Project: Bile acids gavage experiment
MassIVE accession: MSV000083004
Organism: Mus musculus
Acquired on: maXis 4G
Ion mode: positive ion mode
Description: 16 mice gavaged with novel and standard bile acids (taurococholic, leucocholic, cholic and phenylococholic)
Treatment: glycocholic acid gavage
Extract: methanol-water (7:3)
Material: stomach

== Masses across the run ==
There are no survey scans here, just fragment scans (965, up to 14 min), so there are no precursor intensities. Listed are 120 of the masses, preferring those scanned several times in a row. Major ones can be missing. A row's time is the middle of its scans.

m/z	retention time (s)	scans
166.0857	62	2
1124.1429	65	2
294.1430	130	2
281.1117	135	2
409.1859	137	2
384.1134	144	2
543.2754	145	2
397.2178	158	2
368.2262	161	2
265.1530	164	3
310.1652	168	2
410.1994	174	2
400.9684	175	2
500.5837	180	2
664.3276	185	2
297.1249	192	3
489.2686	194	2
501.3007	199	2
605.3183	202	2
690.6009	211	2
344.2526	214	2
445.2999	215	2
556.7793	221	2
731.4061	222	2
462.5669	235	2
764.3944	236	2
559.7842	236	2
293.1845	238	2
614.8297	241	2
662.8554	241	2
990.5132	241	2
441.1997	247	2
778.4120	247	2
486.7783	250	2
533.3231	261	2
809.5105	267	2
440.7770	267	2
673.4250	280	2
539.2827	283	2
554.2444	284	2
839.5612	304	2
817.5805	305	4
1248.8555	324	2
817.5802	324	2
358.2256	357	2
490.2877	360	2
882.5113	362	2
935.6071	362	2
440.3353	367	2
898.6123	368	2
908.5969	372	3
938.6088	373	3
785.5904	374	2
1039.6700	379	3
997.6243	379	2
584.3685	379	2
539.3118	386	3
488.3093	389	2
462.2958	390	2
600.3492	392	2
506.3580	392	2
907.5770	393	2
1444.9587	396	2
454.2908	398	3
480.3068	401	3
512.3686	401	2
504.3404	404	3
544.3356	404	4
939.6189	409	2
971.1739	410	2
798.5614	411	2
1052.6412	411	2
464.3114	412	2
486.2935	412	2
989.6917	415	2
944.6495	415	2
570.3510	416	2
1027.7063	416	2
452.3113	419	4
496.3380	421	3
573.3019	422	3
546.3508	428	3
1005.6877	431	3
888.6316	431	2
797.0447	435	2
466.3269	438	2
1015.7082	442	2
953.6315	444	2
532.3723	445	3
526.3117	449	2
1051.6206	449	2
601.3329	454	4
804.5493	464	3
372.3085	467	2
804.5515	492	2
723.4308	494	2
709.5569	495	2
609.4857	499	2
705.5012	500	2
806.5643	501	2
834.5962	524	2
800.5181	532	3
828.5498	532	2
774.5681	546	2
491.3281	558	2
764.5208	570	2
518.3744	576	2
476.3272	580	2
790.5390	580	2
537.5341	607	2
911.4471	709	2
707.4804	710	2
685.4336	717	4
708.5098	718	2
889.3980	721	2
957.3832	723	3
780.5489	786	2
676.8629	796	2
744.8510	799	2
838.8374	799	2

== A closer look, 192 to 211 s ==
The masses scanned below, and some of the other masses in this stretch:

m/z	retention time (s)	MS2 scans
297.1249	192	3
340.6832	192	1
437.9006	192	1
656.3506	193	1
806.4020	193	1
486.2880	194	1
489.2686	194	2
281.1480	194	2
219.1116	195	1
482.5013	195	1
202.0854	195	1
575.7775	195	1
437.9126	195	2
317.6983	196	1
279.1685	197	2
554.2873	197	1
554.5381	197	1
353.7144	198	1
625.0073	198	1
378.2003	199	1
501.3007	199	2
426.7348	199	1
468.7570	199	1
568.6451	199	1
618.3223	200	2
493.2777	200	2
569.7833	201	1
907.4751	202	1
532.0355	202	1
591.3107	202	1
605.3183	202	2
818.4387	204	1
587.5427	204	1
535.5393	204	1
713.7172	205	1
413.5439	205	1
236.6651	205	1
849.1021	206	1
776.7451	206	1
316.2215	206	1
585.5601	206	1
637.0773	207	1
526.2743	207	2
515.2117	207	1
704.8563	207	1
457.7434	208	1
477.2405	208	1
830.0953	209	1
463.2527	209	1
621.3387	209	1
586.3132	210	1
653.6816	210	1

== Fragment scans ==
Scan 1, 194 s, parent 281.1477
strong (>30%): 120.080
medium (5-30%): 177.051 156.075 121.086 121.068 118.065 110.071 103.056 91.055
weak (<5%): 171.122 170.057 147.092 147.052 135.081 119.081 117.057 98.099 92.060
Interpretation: Likely formula C14H20N2O4 ([M+H]+, ion C14H21N2O4+). A better scan would help confirm this. Confidence 0.87.
Peak formulas, by exact mass: 91.055: C7H7+; 118.065: C8H8N+; 119.081: C4H11N2O2+; 120.080: C8H10N+; 147.092: C9H11N2+

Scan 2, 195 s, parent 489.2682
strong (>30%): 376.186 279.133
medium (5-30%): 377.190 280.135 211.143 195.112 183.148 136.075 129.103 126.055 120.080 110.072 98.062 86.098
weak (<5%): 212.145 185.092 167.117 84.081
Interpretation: Likely formula C25H36N4O6 ([M+H]+, ion C25H37N4O6+). Confidence 0.98. Class: Polypeptides.
Peak formulas, by exact mass: 84.081: C5H10N+; 110.072: C5H8N3+; 126.055: C6H8NO2+; 129.103: C6H13N2O+; 136.075: C8H10NO+; 167.117: C9H15N2O+; 185.092: C8H13N2O3+; 195.112: C10H15N2O2+; 211.143: C11H19N2O2+; 279.133: C14H19N2O4+; 376.186: C19H26N3O5+
Candidates for C25H36N4O6 [M+H]+, with the chance of each: 0.12 CCC(C)C(N)C(=O)N1CCCC1C(=O)N1CCCC1C(=O)NC(Cc1ccc(O)cc1)C(=O)O (in silico); 0.08 CC(C)CC(N)C(=O)N1CCCC1C(=O)N1CCCC1C(=O)NC(Cc1ccc(O)cc1)C(=O)O (in silico); 0.80 not listed

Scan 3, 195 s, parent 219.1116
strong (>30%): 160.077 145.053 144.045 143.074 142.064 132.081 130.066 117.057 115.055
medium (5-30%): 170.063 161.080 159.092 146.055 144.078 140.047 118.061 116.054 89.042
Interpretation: Composition C12H15N2O2+; not identified further. Confidence 1.00.
Peak formulas, by exact mass: 115.055: C9H7+; 117.057: C8H7N+•; 130.066: C9H8N+; 132.081: C9H10N+; 143.074: C10H9N+•; 144.045: C9H6NO+; 145.053: C9H7NO+•; 159.092: C10H11N2+; 160.077: C10H10NO+

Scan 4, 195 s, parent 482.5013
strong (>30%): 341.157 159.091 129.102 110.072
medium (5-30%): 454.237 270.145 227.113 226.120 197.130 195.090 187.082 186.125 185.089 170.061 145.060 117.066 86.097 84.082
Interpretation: Small ions: 145.060 C5H9N2O3+, 117.066 C4H9N2O2+, 86.097 C5H12N+, 84.082 C5H10N+. Possible markers: 86.097 (leucine or isoleucine immonium). Formula: undetermined. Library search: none.

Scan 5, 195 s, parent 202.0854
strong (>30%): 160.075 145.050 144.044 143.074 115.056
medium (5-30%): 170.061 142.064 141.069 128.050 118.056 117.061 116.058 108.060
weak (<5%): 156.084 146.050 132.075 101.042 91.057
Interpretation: Composition C12H12NO2+; not identified further. Confidence 0.98.
Peak formulas, by exact mass: 128.050: C9H6N+; 142.064: C10H8N+; 143.074: C10H9N+•; 144.044: C9H6NO+; 160.075: C10H10NO+; 170.061: C11H8NO+

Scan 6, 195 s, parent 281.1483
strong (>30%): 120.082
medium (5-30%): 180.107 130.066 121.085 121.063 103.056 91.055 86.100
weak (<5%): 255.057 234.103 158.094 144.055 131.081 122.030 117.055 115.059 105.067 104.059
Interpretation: Likely formula C14H20N2O4 ([M+H]+, ion C14H21N2O4+). Confidence 0.85. Class: Carboxylic acids and derivatives.
Peak formulas, by exact mass: 91.055: C7H7+; 105.067: C3H9N2O2+; 120.082: C8H10N+; 130.066: C9H8N+; 131.081: C5H11N2O2+

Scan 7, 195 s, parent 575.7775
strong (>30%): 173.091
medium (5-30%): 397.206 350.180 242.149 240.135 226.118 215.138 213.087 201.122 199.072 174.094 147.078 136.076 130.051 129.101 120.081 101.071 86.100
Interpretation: Small ions: 130.051 C5H8NO3+, 120.081 C8H10N+, 101.071 C4H9N2O+. Formula: undetermined. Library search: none.

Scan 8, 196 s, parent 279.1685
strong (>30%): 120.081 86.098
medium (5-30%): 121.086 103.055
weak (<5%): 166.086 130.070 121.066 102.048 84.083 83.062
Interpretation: Composition C15H23N2O3+; not identified further. Confidence 1.00. Class: Carboxylic acids and derivatives.
Peak formulas, by exact mass: 86.098: C5H12N+; 103.055: C8H7+; 120.081: C8H10N+

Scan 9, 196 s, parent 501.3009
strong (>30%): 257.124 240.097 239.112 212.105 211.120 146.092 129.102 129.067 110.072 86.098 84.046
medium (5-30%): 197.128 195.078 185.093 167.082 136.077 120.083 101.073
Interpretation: Likely formula C22H40N6O7 ([M+H]+, ion C22H41N6O7+). Confidence 0.87. Class: Polypeptides.
Peak formulas, by exact mass: 110.072: C5H8N3+; 129.067: C5H9N2O2+; 129.102: C6H13N2O+; 146.092: C5H12N3O2+; 167.082: C8H11N2O2+; 185.093: C8H13N2O3+; 195.078: C9H11N2O3+; 211.120: C9H15N4O2+; 239.112: C9H19O7+; 257.124: C10H17N4O4+

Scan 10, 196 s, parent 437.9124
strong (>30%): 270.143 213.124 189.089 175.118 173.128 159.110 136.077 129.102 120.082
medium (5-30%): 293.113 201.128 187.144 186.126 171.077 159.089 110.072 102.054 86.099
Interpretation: Small ions: 136.077 C8H10NO+, 120.082 C8H10N+. Possible markers: 136.077 (tyrosine immonium), 120.082 (phenylalanine immonium). Formula: undetermined. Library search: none.

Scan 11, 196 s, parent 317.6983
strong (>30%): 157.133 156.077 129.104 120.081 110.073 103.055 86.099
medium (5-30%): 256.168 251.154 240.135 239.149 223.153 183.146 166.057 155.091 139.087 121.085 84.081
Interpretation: Small ions: 103.055 C8H7+, 84.081 C5H10N+. Formula: undetermined. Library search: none.

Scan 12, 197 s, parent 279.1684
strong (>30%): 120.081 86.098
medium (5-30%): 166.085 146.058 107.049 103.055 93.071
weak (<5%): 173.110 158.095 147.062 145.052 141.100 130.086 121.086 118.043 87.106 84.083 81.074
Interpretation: Tentatively H-Leu-Phe-OH, CC(C)CC(N)C(=O)NC(Cc1ccccc1)C(=O)O or a related isomer (C15H22N2O3, [M+H]+). Confidence 0.55. Class: Carboxylic acids and derivatives. A better scan would help confirm this.
Peak formulas, by exact mass: 103.055: C8H7+; 107.049: C7H7O+; 120.081: C8H10N+
Candidates for C15H22N2O3 [M+H]+, with the chance of each: 0.04 H-Phe-Leu-OH, CC(C)CC(NC(=O)C(N)Cc1ccccc1)C(=O)O; 0.04 H-Leu-Phe-OH, CC(C)CC(N)C(=O)NC(Cc1ccccc1)C(=O)O; 0.03 Phenylalanylisoleucine, CCC(C)C(NC(=O)C(N)Cc1ccccc1)C(=O)O; 0.89 not listed

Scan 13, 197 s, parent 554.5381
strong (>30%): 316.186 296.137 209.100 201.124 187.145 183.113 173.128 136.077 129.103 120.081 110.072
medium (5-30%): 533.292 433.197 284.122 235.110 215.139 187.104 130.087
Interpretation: Small ions: 136.077 C8H10NO+, 130.087 C6H12NO2+, 129.103 C6H13N2O+, 120.081 C8H10N+. Possible markers: 136.077 (tyrosine immonium), 120.081 (phenylalanine immonium). Formula: undetermined. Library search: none.

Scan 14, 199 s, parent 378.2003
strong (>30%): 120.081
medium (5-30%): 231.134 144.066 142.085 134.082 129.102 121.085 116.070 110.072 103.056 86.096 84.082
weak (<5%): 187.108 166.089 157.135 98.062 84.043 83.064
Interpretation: Likely formula C19H27N3O5 ([M+H]+, ion C19H28N3O5+). Confidence 0.76.
Peak formulas, by exact mass: 86.096: C5H12N+; 103.056: C8H7+; 110.072: C5H8N3+; 116.070: C5H10NO2+; 120.081: C8H10N+; 129.102: C6H13N2O+; 134.082: C5H12NO3+; 144.066: C6H10NO3+; 187.108: C8H15N2O3+; 231.134: C10H19N2O4+

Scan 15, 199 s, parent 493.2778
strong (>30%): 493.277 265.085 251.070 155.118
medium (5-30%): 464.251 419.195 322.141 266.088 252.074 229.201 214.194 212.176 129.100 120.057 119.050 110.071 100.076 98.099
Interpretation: Formula: undetermined. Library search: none.

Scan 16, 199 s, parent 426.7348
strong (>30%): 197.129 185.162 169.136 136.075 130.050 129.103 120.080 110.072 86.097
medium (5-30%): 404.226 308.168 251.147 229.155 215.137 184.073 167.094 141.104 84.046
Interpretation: Small ions: 141.104 C7H13N2O+, 130.050 C5H8NO3+, 129.103 C6H13N2O+, 86.097 C5H12N+. Formula: undetermined. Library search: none.

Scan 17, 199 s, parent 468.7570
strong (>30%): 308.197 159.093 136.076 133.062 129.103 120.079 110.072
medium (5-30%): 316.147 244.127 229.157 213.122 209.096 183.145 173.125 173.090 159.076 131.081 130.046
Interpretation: Small ions: 159.076 C6H11N2O3+, 136.076 C8H10NO+, 131.081 C5H11N2O2+, 129.103 C6H13N2O+. Possible markers: 136.076 (tyrosine immonium). Formula: undetermined. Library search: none.

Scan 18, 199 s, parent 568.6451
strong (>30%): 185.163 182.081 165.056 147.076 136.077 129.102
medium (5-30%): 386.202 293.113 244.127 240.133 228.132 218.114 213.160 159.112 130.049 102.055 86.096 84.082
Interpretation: Small ions: 147.076 C5H11N2O3+, 136.077 C8H10NO+, 102.055 C4H8NO2+, 86.096 C5H12N+, 84.082 C5H10N+. Possible markers: 136.077 (tyrosine immonium), 86.096 (leucine or isoleucine immonium), 84.082 (lysine or pipecolate immonium). Formula: undetermined. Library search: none.

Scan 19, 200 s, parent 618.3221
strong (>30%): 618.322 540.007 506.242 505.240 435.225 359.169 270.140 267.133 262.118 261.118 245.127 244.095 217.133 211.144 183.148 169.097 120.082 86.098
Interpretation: Likely formula C29H43N7O8 ([M+H]+, ion C29H44N7O8+). Confidence 0.97. Class: Polypeptides.
Peak formulas, by exact mass: 169.097: C8H13N2O2+; 211.144: C11H19N2O2+; 270.140: C7H20N5O6+; 435.225: C21H31N4O6+; 505.240: C23H33N6O7+; 506.242: C27H32N5O5+; 618.322: C29H44N7O8+ (precursor)
Candidates for C29H43N7O8 [M+H]+, with the chance of each: 0.11 CCC(C)C(N)C(=O)N1CCCC1C(=O)NC(Cc1ccccc1)C(=O)NC(CC(N)=O)C(=O)NC(CCC(N)=O)C(=O)O (in silico); 0.89 not listed

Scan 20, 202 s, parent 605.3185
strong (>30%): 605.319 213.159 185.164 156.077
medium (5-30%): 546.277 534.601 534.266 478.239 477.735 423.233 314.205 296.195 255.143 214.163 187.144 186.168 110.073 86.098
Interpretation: Small ions: 156.077 C6H10N3O2+, 86.098 C5H12N+. Formula: undetermined. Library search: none.

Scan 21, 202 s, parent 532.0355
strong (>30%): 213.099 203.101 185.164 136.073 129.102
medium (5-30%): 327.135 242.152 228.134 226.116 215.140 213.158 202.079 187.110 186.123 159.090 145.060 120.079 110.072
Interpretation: Small ions: 145.060 C5H9N2O3+. Formula: undetermined. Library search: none.

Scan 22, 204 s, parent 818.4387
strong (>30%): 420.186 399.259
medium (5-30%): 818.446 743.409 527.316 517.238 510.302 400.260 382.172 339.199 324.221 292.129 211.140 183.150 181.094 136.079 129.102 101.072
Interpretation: Likely formula C38H59N9O11 ([M+H]+, ion C38H60N9O11+). Confidence 0.92.
Peak formulas, by exact mass: 101.072: C4H9N2O+; 129.102: C6H13N2O+; 183.150: C10H19N2O+; 211.140: C6H19N4O4+; 339.199: C11H27N6O6+; 743.409: C36H55N8O9+; 818.446: C38H60N9O11+ (precursor)

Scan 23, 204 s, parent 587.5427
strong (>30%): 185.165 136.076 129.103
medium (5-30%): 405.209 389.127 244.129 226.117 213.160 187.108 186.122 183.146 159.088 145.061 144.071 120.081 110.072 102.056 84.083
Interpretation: Small ions: 129.103 C6H13N2O+, 120.081 C8H10N+. Possible markers: 120.081 (phenylalanine immonium). Formula: undetermined. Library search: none.

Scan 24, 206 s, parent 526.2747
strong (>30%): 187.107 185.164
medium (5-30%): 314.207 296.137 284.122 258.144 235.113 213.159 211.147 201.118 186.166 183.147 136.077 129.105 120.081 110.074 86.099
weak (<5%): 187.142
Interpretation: Small ions: 136.077 C8H10NO+, 120.081 C8H10N+. Formula: undetermined. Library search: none.

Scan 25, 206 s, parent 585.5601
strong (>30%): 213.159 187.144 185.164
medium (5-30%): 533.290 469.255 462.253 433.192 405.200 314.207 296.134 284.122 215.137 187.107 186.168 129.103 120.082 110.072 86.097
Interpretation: Small ions: 129.103 C6H13N2O+, 120.082 C8H10N+, 86.097 C5H12N+. Formula: undetermined. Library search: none.

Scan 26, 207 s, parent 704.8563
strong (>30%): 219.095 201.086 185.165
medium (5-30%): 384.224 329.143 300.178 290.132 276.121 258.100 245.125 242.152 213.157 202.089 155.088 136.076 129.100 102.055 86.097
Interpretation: Small ions: 102.055 C4H8NO2+, 86.097 C5H12N+. Formula: undetermined. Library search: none.

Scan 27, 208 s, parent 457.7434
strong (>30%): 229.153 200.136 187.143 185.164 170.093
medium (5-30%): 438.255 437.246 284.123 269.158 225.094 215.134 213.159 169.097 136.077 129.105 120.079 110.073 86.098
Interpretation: Small ions: 136.077 C8H10NO+, 86.098 C5H12N+. Formula: undetermined. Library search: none.

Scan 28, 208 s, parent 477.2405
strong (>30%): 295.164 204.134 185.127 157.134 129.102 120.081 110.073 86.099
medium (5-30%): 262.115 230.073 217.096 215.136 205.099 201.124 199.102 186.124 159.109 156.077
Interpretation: Small ions: 157.134 C8H17N2O+, 120.081 C8H10N+. Possible markers: 120.081 (phenylalanine immonium). Formula: undetermined. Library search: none.

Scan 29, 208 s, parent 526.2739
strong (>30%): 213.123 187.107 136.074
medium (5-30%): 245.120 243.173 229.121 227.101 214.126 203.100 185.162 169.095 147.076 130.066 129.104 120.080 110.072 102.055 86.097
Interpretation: Small ions: 147.076 C5H11N2O3+, 130.066 C9H8N+, 102.055 C4H8NO2+, 86.097 C5H12N+. Possible markers: 86.097 (leucine or isoleucine immonium). Formula: undetermined. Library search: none.

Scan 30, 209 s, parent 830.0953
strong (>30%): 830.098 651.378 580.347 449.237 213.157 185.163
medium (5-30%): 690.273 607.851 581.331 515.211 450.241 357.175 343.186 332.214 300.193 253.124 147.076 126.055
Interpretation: Small ions: 147.076 C5H11N2O3+. Formula: undetermined. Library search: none.

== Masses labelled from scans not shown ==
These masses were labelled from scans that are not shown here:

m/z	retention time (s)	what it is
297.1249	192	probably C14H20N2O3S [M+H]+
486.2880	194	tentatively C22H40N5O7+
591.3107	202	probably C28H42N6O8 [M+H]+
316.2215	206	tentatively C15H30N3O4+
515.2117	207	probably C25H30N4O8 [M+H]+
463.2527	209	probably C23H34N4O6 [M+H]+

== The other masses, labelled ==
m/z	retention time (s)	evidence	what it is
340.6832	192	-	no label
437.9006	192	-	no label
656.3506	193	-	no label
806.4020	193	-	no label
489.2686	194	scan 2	probably C25H36N4O6 [M+H]+
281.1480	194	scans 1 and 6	probably C14H20N2O4 [M+H]+
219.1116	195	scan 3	C12H15N2O2+
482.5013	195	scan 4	no label
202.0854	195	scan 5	C12H12NO2+
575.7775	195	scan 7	no label
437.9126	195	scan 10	no label
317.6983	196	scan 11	no label
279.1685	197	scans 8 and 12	tentatively H-Leu-Phe-OH or an isomer, C15H22N2O3 [M+H]+
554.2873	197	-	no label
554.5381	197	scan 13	no label
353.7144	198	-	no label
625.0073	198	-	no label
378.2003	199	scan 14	probably C19H27N3O5 [M+H]+
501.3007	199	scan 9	probably C22H40N6O7 [M+H]+
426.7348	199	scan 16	no label
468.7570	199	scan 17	no label
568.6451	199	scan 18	no label
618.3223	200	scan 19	probably C29H43N7O8 [M+H]+
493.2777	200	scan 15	no label
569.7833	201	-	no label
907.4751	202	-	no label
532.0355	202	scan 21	no label
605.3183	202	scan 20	no label
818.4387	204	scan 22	probably C38H59N9O11 [M+H]+
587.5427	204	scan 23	no label
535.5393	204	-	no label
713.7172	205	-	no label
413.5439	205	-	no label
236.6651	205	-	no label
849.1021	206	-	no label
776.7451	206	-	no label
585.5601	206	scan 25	no label
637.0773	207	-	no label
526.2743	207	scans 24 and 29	no label
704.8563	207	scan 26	no label
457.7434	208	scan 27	no label
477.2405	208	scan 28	no label
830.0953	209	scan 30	no label
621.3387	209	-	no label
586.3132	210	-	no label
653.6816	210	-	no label